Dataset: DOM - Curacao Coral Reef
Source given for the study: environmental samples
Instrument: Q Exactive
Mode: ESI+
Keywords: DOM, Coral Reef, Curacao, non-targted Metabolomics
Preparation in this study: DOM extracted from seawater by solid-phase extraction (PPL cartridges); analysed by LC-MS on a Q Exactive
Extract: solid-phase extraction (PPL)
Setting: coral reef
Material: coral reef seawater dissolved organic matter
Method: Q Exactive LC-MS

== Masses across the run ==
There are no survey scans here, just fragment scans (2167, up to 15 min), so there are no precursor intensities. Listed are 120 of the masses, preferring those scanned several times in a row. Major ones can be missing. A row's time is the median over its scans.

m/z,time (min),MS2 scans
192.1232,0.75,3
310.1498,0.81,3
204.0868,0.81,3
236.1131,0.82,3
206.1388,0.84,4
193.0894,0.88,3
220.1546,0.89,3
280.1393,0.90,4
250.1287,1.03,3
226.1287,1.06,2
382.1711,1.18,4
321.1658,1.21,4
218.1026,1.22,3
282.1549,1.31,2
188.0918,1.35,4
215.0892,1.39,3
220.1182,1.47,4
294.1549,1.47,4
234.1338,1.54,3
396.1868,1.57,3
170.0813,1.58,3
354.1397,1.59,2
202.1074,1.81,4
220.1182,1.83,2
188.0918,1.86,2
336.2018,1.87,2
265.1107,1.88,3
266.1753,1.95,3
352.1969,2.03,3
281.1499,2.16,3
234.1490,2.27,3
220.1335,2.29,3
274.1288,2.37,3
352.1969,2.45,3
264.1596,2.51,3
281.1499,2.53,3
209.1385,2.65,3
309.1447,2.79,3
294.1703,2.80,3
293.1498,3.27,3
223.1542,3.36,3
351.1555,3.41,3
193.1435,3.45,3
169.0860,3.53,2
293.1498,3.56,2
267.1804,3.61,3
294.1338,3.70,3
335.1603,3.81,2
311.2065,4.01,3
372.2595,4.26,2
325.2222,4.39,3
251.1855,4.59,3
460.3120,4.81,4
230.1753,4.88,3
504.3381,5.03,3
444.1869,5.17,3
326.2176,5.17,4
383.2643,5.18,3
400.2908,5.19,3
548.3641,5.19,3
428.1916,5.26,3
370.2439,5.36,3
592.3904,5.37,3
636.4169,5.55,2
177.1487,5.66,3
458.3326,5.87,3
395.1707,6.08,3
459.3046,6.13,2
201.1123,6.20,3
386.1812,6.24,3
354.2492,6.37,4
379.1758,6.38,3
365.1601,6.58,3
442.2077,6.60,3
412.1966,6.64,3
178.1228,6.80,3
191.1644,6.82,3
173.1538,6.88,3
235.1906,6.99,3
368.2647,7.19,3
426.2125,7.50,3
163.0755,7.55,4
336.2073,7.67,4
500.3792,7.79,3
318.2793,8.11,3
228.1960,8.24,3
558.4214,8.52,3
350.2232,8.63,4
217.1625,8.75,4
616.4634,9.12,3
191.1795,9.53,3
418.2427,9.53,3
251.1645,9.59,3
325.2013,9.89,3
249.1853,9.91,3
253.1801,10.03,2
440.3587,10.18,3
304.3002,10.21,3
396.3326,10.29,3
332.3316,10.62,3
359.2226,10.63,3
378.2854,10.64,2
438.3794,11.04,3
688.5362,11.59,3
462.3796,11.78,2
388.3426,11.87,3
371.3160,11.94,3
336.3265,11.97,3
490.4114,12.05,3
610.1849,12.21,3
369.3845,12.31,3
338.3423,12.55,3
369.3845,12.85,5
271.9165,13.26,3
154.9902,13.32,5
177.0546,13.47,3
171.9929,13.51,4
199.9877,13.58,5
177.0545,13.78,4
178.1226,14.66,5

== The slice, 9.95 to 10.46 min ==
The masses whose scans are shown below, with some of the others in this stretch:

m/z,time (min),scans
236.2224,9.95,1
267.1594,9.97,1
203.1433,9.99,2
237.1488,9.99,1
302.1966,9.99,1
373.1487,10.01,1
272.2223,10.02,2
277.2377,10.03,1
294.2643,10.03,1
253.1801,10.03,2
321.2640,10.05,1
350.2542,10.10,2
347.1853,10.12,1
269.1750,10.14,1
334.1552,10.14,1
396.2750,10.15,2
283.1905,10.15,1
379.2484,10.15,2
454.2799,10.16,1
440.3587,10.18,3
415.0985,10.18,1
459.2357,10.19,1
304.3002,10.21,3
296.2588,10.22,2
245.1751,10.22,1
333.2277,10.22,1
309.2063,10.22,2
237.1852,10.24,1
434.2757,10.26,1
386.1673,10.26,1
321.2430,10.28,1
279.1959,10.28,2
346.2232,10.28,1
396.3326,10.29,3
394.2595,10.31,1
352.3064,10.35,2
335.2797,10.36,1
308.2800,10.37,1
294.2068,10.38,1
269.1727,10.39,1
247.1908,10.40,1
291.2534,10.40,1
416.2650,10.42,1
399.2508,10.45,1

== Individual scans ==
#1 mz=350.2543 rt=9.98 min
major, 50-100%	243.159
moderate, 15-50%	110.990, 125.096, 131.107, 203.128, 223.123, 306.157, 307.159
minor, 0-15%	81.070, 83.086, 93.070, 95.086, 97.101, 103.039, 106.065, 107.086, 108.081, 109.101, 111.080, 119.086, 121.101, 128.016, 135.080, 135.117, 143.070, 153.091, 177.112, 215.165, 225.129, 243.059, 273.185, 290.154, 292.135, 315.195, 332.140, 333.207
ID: Composition C17H36NO6+; not identified further. This scan alone may not settle the call.

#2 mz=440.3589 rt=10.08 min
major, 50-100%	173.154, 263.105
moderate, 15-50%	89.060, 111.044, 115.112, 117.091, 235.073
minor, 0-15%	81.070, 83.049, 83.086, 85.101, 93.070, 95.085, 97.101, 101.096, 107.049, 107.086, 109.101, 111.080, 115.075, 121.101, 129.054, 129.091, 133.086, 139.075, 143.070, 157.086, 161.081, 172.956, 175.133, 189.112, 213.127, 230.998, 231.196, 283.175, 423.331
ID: C22H50NO7+; most likely C22H46O7 as [M+NH4]+. No structure assigned. Likely class: Organooxygen compounds.
Peak formulas, by exact mass: 423.331 = C22H47O7+ (NH3 lost); 189.112 = C9H17O4+; 175.133 = C9H19O3+; 173.154 = C10H21O2+; 161.081 = C7H13O4+; 157.086 = C8H13O3+; 143.070 = C7H11O3+; 139.075 = C8H11O2+; 133.086 = C6H13O3+; 129.091 = C7H13O2+; 129.054 = C6H9O3+; 117.091 = C6H13O2+; 115.112 = C7H15O+; 115.075 = C6H11O2+; 111.080 = C7H11O+; 111.044 = C6H7O2+; 107.049 = C7H7O+; 101.096 = C6H13O+; 95.085 = C7H11+; 93.070 = C7H9+; 89.060 = C4H9O2+; 85.101 = C6H13+; 83.086 = C6H11+; 83.049 = C5H7O+

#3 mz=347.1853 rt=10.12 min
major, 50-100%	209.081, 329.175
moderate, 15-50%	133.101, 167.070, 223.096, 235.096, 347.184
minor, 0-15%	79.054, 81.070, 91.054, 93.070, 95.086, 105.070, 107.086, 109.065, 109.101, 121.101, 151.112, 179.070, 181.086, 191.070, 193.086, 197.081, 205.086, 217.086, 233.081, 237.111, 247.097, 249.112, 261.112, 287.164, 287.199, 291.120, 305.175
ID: Ion formula probably C20H27O5+.
Peak formulas, by exact mass: 347.184 = C20H27O5+ (precursor); 329.175 = C20H25O4+ (H2O lost); 305.175 = C18H25O4+ (C2H2O lost); 261.112 = C15H17O4+ (C5H10O lost); 249.112 = C14H17O4+ (C6H10O lost); 235.096 = C13H15O4+; 233.081 = C13H13O4+; 223.096 = C12H15O4+; 209.081 = C11H13O4+; 197.081 = C10H13O4+; 191.070 = C11H11O3+; 167.070 = C9H11O3+; 151.112 = C10H15O+; 133.101 = C10H13+; 121.101 = C9H13+; 107.086 = C8H11+; 93.070 = C7H9+

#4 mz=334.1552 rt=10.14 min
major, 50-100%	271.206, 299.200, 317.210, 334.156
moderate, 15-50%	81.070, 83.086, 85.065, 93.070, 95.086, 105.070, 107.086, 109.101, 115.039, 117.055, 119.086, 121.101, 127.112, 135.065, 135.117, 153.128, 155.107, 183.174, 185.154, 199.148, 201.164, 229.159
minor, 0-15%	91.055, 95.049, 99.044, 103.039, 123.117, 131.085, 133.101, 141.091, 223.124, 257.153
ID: Fragments with one fitting formula: 155.107 C9H15O2+, 153.128 C10H17O+, 141.091 C8H13O2+, 135.117 C10H15+, 133.101 C10H13+, 131.085 C10H11+, 127.112 C8H15O+, 123.117 C9H15+, 121.101 C9H13+, 119.086 C9H11+, 117.055 C5H9O3+, 115.039 C5H7O3+, 109.101 C8H13+, 107.086 C8H11+, 105.070 C8H9+, 103.039 C4H7O3+, 99.044 C5H7O2+, 95.086 C7H11+, 95.049 C6H7O+, 93.070 C7H9+, 91.055 C7H7+, 85.065 C5H9O+, 83.086 C6H11+, 81.070 C6H9+.

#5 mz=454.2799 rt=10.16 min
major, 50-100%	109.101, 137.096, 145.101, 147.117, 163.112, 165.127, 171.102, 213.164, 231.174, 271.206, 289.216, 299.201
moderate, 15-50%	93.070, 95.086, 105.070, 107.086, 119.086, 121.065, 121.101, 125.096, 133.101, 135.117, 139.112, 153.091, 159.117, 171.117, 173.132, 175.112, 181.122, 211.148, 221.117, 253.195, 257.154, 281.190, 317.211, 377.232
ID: C24H40NO7+; most likely C24H36O7 as [M+NH4]+. No structure assigned.
Peak formulas, by exact mass: 377.232 = C22H33O5+ (C2H7NO2 lost); 317.211 = C20H29O3+; 289.216 = C19H29O2+; 271.206 = C19H27O+; 231.174 = C16H23O+; 221.117 = C13H17O3+; 213.164 = C16H21+; 211.148 = C16H19+; 181.122 = C11H17O2+; 175.112 = C12H15O+; 173.132 = C13H17+; 171.117 = C13H15+; 171.102 = C9H15O3+; 165.127 = C11H17O+; 163.112 = C11H15O+; 159.117 = C12H15+; 153.091 = C9H13O2+; 147.117 = C11H15+; 145.101 = C11H13+; 139.112 = C9H15O+; 137.096 = C9H13O+; 135.117 = C10H15+; 133.101 = C10H13+; 125.096 = C8H13O+; 121.101 = C9H13+; 121.065 = C8H9O+; 119.086 = C9H11+; 109.101 = C8H13+; 107.086 = C8H11+; 105.070 = C8H9+; 95.086 = C7H11+; 93.070 = C7H9+

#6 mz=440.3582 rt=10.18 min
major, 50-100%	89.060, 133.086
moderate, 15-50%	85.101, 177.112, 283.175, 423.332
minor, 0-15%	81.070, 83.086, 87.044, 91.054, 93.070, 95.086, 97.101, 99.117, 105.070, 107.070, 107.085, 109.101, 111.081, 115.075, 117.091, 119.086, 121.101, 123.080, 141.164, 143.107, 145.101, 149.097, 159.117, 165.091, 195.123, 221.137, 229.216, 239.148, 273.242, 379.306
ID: C22H50NO7+; most likely C22H46O7 as [M+NH4]+. No structure assigned.
Candidates for C22H46O7 [M+NH4]+, with the chance of each: 0.44 CCCCCCCCCCOCCOCCOCCOCCOCCOCCO; 0.05 CC(C)CCCCCCCOCCOCCOCCOCCOCCOCCO; 0.51 other
Peak formulas, by exact mass: 423.332 = C22H47O7+ (NH3 lost); 283.175 = C12H27O7+; 229.216 = C14H29O2+; 177.112 = C8H17O4+; 141.164 = C10H21+; 133.086 = C6H13O3+; 99.117 = C7H15+; 89.060 = C4H9O2+; 85.101 = C6H13+; 83.086 = C6H11+

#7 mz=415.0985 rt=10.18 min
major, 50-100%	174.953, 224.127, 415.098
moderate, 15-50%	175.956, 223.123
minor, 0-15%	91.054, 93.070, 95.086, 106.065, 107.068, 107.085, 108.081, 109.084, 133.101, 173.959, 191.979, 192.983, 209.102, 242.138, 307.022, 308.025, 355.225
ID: Fragments with one fitting formula: 108.081 C7H10N+, 106.065 C7H8N+.

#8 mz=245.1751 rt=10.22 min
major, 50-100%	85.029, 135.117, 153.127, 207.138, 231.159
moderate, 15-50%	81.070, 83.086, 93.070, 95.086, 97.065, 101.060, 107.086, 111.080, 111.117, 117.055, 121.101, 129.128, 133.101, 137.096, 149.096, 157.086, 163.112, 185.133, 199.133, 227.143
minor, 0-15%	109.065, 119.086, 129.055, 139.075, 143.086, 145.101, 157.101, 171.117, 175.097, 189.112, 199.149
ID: C13H25O4+; most likely C13H24O4 as [M+H]+. No structure assigned.
Peak formulas, by exact mass: 231.159 = C12H23O4+ (CH2 lost); 199.133 = C11H19O3+ (C2H6O lost); 189.112 = C9H17O4+ (C4H8 lost); 175.097 = C8H15O4+ (C5H10 lost); 163.112 = C11H15O+; 157.101 = C12H13+; 157.086 = C8H13O3+ (C5H12O lost); 153.127 = C10H17O+ (C3H8O3 lost); 149.096 = C10H13O+; 145.101 = C11H13+; 143.086 = C11H11+; 135.117 = C10H15+; 133.101 = C10H13+; 129.128 = C8H17O+; 129.055 = C6H9O3+; 121.101 = C9H13+; 119.086 = C9H11+; 117.055 = C5H9O3+; 111.117 = C8H15+; 111.080 = C7H11O+; 109.065 = C7H9O+; 107.086 = C8H11+; 101.060 = C5H9O2+; 97.065 = C6H9O+; 95.086 = C7H11+; 93.070 = C7H9+; 85.029 = C4H5O2+; 83.086 = C6H11+; 81.070 = C6H9+

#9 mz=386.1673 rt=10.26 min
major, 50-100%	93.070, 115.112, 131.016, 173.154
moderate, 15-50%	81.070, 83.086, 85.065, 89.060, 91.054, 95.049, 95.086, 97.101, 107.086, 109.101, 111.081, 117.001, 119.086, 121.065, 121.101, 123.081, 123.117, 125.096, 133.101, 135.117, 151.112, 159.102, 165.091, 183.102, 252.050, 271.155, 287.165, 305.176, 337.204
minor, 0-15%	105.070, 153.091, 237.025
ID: Fragments with one fitting formula: 173.154 C10H21O2+, 165.091 C10H13O2+, 159.102 C8H15O3+, 153.091 C9H13O2+, 151.112 C10H15O+, 135.117 C10H15+, 133.101 C10H13+, 125.096 C8H13O+, 123.117 C9H15+, 123.081 C8H11O+, 121.101 C9H13+, 121.065 C8H9O+, 119.086 C9H11+, 115.112 C7H15O+, 111.081 C7H11O+, 109.101 C8H13+, 107.086 C8H11+, 105.070 C8H9+, 97.101 C7H13+, 95.086 C7H11+, 95.049 C6H7O+, 93.070 C7H9+, 91.054 C7H7+, 89.060 C4H9O2+, 85.065 C5H9O+, 83.086 C6H11+, 81.070 C6H9+. Often a marker: 91.054 (benzyl or tropylium), 89.060 (polyethylene glycol unit); isomers are possible.

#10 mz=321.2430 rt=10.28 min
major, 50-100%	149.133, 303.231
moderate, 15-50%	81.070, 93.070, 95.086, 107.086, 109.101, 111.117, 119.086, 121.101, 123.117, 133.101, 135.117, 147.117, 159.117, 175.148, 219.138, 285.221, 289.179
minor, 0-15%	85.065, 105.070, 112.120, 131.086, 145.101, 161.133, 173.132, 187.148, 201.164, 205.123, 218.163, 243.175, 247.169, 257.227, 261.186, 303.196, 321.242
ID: C20H33O3+; most likely C20H32O3 as [M+H]+. No structure assigned.
Peak formulas, by exact mass: 321.242 = C20H33O3+ (precursor); 303.231 = C20H31O2+ (H2O lost); 285.221 = C20H29O+ (2 H2O lost); 257.227 = C19H29+ (CH2O2 + H2O lost); 247.169 = C16H23O2+ (C4H10O lost); 243.175 = C17H23O+; 219.138 = C14H19O2+; 205.123 = C13H17O2+; 201.164 = C15H21+; 187.148 = C14H19+; 175.148 = C13H19+; 173.132 = C13H17+; 161.133 = C12H17+; 159.117 = C12H15+; 149.133 = C11H17+; 147.117 = C11H15+; 145.101 = C11H13+; 135.117 = C10H15+; 133.101 = C10H13+; 131.086 = C10H11+; 123.117 = C9H15+; 121.101 = C9H13+; 119.086 = C9H11+; 111.117 = C8H15+; 109.101 = C8H13+; 107.086 = C8H11+; 105.070 = C8H9+; 95.086 = C7H11+; 93.070 = C7H9+; 85.065 = C5H9O+; 81.070 = C6H9+

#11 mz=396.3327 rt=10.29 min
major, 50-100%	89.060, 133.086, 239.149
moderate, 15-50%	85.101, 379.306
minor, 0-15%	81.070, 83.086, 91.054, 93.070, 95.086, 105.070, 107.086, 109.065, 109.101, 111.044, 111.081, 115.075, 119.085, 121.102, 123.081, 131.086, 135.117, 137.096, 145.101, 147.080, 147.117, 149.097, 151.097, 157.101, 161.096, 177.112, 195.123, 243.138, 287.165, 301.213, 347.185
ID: C20H46NO6+; most likely C20H42O6 as [M+NH4]+. No structure assigned. Likely class: Organooxygen compounds. This scan alone may not settle the call.
Candidates for C20H42O6 [M+NH4]+, with the chance of each: 0.15 2-[2-[2-[2-(2-decoxyethoxy)ethoxy]ethoxy]ethoxy]ethanol, CCCCCCCCCCOCCOCCOCCOCCOCCO; 0.85 other
Peak formulas, by exact mass: 379.306 = C20H43O6+ (NH3 lost); 239.149 = C10H23O6+; 195.123 = C8H19O5+; 177.112 = C8H17O4+; 151.097 = C6H15O4+; 147.117 = C11H15+; 145.101 = C11H13+; 133.086 = C6H13O3+; 121.102 = C9H13+; 119.085 = C9H11+; 115.075 = C6H11O2+; 111.044 = C6H7O2+; 109.101 = C8H13+; 107.086 = C8H11+; 105.070 = C8H9+; 95.086 = C7H11+; 93.070 = C7H9+; 89.060 = C4H9O2+; 85.101 = C6H13+; 83.086 = C6H11+; 81.070 = C6H9+

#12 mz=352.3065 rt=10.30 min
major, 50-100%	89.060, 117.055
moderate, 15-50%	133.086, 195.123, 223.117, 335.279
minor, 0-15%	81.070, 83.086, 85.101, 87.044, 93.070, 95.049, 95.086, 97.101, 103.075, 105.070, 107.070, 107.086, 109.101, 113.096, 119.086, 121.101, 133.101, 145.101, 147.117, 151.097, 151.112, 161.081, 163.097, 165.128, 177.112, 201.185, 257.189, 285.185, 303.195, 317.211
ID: Mass differences fit NH3 to 335.279. Fragments with one fitting formula: 133.086 C6H13O3+, 117.055 C5H9O3+, 107.070 C4H11O3+, 95.049 C6H7O+, 89.060 C4H9O2+, 85.101 C6H13+. Often a marker: 133.086 (polyethylene glycol unit), 89.060 (polyethylene glycol unit); isomers are possible.

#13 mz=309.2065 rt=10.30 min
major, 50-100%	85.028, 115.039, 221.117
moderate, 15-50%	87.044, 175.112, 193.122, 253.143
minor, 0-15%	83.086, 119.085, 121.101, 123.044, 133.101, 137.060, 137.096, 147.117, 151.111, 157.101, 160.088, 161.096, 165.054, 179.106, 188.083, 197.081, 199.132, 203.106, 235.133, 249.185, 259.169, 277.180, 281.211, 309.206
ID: C18H29O4+; most likely C18H28O4 as [M+H]+. No structure assigned.
Peak formulas, by exact mass: 309.206 = C18H29O4+ (precursor); 253.143 = C14H21O4+ (C4H8 lost); 221.117 = C13H17O3+ (C5H12O lost); 193.122 = C12H17O2+; 179.106 = C11H15O2+; 175.112 = C12H15O+; 165.054 = C9H9O3+; 161.096 = C11H13O+; 137.060 = C8H9O2+; 133.101 = C10H13+; 115.039 = C5H7O3+; 87.044 = C4H7O2+; 85.028 = C4H5O2+

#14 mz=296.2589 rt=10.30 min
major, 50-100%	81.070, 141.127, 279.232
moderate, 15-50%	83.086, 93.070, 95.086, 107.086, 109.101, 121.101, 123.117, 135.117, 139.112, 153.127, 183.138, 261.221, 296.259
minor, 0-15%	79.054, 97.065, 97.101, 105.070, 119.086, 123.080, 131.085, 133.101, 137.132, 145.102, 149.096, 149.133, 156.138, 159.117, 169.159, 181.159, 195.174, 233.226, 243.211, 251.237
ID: Composition C18H34NO2+; not identified further.
Peak formulas, by exact mass: 296.259 = C18H34NO2+ (precursor); 279.232 = C18H31O2+ (NH3 lost); 261.221 = C18H29O+ (H2O + NH3 lost); 251.237 = C17H31O+ (CH3NO lost); 243.211 = C18H27+ (2 H2O + NH3 lost); 233.226 = C17H29+ (CH5NO2 lost); 195.174 = C13H23O+; 183.138 = C11H19O2+; 181.159 = C12H21O+; 169.159 = C11H21O+; 159.117 = C12H15+; 156.138 = C9H18NO+; 153.127 = C10H17O+; 149.133 = C11H17+; 149.096 = C10H13O+; 145.102 = C11H13+; 141.127 = C9H17O+; 139.112 = C9H15O+; 137.132 = C10H17+; 135.117 = C10H15+; 133.101 = C10H13+; 131.085 = C10H11+; 123.117 = C9H15+; 123.080 = C8H11O+; 121.101 = C9H13+; 119.086 = C9H11+; 109.101 = C8H13+; 107.086 = C8H11+; 105.070 = C8H9+; 97.101 = C7H13+; 97.065 = C6H9O+; 95.086 = C7H11+; 93.070 = C7H9+; 83.086 = C6H11+; 81.070 = C6H9+; 79.054 = C6H7+

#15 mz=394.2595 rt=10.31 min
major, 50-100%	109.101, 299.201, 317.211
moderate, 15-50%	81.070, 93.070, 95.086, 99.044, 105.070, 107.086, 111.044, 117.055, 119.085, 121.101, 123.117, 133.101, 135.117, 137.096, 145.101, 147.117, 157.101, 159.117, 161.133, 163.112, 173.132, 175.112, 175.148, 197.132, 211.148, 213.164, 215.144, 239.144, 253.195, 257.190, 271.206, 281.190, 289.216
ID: Composition C22H36NO5+; not identified further.
Peak formulas, by exact mass: 317.211 = C20H29O3+ (C2H7NO2 lost); 299.201 = C20H27O2+; 289.216 = C19H29O2+; 281.190 = C20H25O+; 271.206 = C19H27O+; 257.190 = C18H25O+; 253.195 = C19H25+; 215.144 = C15H19O+; 213.164 = C16H21+; 211.148 = C16H19+; 197.132 = C15H17+; 175.148 = C13H19+; 175.112 = C12H15O+; 173.132 = C13H17+; 163.112 = C11H15O+; 161.133 = C12H17+; 159.117 = C12H15+; 157.101 = C12H13+; 147.117 = C11H15+; 145.101 = C11H13+; 137.096 = C9H13O+; 135.117 = C10H15+; 133.101 = C10H13+; 123.117 = C9H15+; 121.101 = C9H13+; 119.085 = C9H11+; 117.055 = C5H9O3+; 111.044 = C6H7O2+; 109.101 = C8H13+; 107.086 = C8H11+; 105.070 = C8H9+; 99.044 = C5H7O2+; 95.086 = C7H11+; 93.070 = C7H9+; 81.070 = C6H9+

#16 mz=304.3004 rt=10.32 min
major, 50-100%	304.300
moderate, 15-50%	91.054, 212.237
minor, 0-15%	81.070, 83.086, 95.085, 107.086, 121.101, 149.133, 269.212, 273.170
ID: Composition C21H38N+; not identified further.
Peak formulas, by exact mass: 304.300 = C21H38N+ (precursor); 212.237 = C14H30N+ (C7H8 lost); 91.054 = C7H7+

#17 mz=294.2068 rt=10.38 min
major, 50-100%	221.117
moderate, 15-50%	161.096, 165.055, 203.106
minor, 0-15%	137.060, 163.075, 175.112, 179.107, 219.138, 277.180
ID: Composition C17H28NO3+; not identified further. Likely class: Benzene and substituted derivatives.
Peak formulas, by exact mass: 221.117 = C13H17O3+ (C4H11N lost); 179.107 = C11H15O2+; 175.112 = C12H15O+; 165.055 = C9H9O3+; 161.096 = C11H13O+

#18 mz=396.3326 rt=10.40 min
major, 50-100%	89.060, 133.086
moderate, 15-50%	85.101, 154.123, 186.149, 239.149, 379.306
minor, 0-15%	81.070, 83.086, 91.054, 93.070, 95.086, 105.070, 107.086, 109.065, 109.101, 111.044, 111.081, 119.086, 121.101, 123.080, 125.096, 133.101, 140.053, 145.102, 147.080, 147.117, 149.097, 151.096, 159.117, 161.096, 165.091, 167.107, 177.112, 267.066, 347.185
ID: Ion formula probably C20H46NO6+. Likely class: Organooxygen compounds. This scan alone may not settle the call.
Peak formulas, by exact mass: 379.306 = C20H43O6+ (NH3 lost); 239.149 = C10H23O6+; 186.149 = C10H20NO2+; 177.112 = C8H17O4+; 167.107 = C10H15O2+; 165.091 = C10H13O2+; 161.096 = C11H13O+; 159.117 = C12H15+; 154.123 = C9H16NO+; 151.096 = C6H15O4+; 149.097 = C10H13O+; 147.117 = C11H15+; 147.080 = C10H11O+; 145.102 = C11H13+; 133.101 = C10H13+; 133.086 = C6H13O3+; 125.096 = C8H13O+; 123.080 = C8H11O+; 121.101 = C9H13+; 119.086 = C9H11+; 111.081 = C7H11O+; 111.044 = C6H7O2+; 109.101 = C8H13+; 109.065 = C7H9O+; 107.086 = C8H11+; 105.070 = C8H9+; 95.086 = C7H11+; 93.070 = C7H9+; 91.054 = C7H7+; 89.060 = C4H9O2+; 85.101 = C6H13+; 83.086 = C6H11+; 81.070 = C6H9+

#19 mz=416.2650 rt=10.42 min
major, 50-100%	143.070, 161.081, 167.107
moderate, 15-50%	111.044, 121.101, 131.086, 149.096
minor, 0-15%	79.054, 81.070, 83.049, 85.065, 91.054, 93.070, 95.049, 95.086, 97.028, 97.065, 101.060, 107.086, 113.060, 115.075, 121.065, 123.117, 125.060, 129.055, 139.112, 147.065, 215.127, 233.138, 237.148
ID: Tentative formulas, best first: C21H38NO7+, score 0.85. The first would be C21H34O7 as [M+NH4]+. Under C21H38NO7+: assigned ions: 167.107 C10H15O2+, 161.081 C7H13O4+, 149.096 C10H13O+, 143.070 C7H11O3+, 131.086 C10H11+, 129.055 C6H9O3+, 121.101 C9H13+, 121.065 C8H9O+, 115.075 C6H11O2+, 111.044 C6H7O2+, 97.028 C5H5O2+, 93.070 C7H9+.

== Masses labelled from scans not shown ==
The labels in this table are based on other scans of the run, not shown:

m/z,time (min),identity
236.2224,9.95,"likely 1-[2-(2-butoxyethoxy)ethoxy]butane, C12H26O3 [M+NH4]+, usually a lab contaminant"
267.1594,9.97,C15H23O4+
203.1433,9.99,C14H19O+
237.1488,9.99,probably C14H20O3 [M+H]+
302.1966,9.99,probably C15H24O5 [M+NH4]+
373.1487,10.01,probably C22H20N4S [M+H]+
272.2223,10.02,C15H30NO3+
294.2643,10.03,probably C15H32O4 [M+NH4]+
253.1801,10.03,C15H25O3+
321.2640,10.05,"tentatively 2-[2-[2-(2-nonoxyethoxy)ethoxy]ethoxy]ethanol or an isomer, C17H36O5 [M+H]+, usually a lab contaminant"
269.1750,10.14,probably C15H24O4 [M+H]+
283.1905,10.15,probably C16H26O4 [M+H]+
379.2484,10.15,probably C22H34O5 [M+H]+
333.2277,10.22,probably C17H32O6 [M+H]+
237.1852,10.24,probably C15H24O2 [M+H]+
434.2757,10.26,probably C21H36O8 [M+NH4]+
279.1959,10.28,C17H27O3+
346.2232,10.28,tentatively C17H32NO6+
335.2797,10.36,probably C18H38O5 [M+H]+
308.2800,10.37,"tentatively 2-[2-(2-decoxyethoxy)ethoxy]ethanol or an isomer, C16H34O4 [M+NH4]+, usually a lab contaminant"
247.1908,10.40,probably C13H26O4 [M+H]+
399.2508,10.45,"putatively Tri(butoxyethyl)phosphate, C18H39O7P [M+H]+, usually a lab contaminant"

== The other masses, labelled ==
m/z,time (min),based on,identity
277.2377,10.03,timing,probably [M+H]+ of the molecule that gives 294.2643 (C15H32O4)
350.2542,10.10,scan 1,probably C17H36NO6+
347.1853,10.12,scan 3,tentatively C20H27O5+
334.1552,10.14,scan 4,unknown
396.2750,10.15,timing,probably [M+NH4]+ of the molecule that gives 379.2484 (C22H34O5)
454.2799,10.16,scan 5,probably C24H36O7 [M+NH4]+
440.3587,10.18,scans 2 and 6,probably C22H46O7 [M+NH4]+
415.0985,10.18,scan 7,unknown
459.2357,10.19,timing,probably [M+Na]+ of the molecule that gives 454.2799 (C24H36O7)
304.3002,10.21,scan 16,C21H38N+
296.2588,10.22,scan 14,C18H34NO2+
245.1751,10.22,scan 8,probably C13H24O4 [M+H]+
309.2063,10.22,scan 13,probably C18H28O4 [M+H]+
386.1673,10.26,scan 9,unknown
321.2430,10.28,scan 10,probably C20H32O3 [M+H]+
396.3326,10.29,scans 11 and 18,probably C20H42O6 [M+NH4]+
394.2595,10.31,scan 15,C22H36NO5+
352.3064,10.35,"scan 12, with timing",probably [M+NH4]+ of the molecule that gives 335.2797 (C18H38O5)
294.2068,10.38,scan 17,C17H28NO3+
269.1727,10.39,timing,probably [M+Na]+ of the molecule that gives 247.1908 (C13H26O4)
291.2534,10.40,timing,"probably [M+H]+ of the molecule that gives 308.2800 (tentatively 2-[2-(2-decoxyethoxy)ethoxy]ethanol or an isomer), usually a lab contaminant"
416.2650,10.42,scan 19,unknown

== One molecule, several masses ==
- At 10.03 min, 2 masses probably come from one molecule, C15H32O4: 294.2643 [M+NH4]+ and 277.2377 [M+H]+.
- At 10.15 min, 2 masses probably come from one molecule, C22H34O5: 379.2484 [M+H]+ and 396.2750 [M+NH4]+.
- At 10.16 min, 2 masses probably come from one molecule, C24H36O7: 454.2799 [M+NH4]+ and 459.2357 [M+Na]+.
- At 10.36 min, 2 masses probably come from one molecule, C18H38O5: 335.2797 [M+H]+ and 352.3064 [M+NH4]+.
- At 10.37 min, 2 masses probably come from one molecule, tentatively 2-[2-(2-decoxyethoxy)ethoxy]ethanol or an isomer (C16H34O4), usually a lab contaminant: 308.2800 [M+NH4]+ and 291.2534 [M+H]+.
- At 10.40 min, 2 masses probably come from one molecule, C13H26O4: 247.1908 [M+H]+ and 269.1727 [M+Na]+.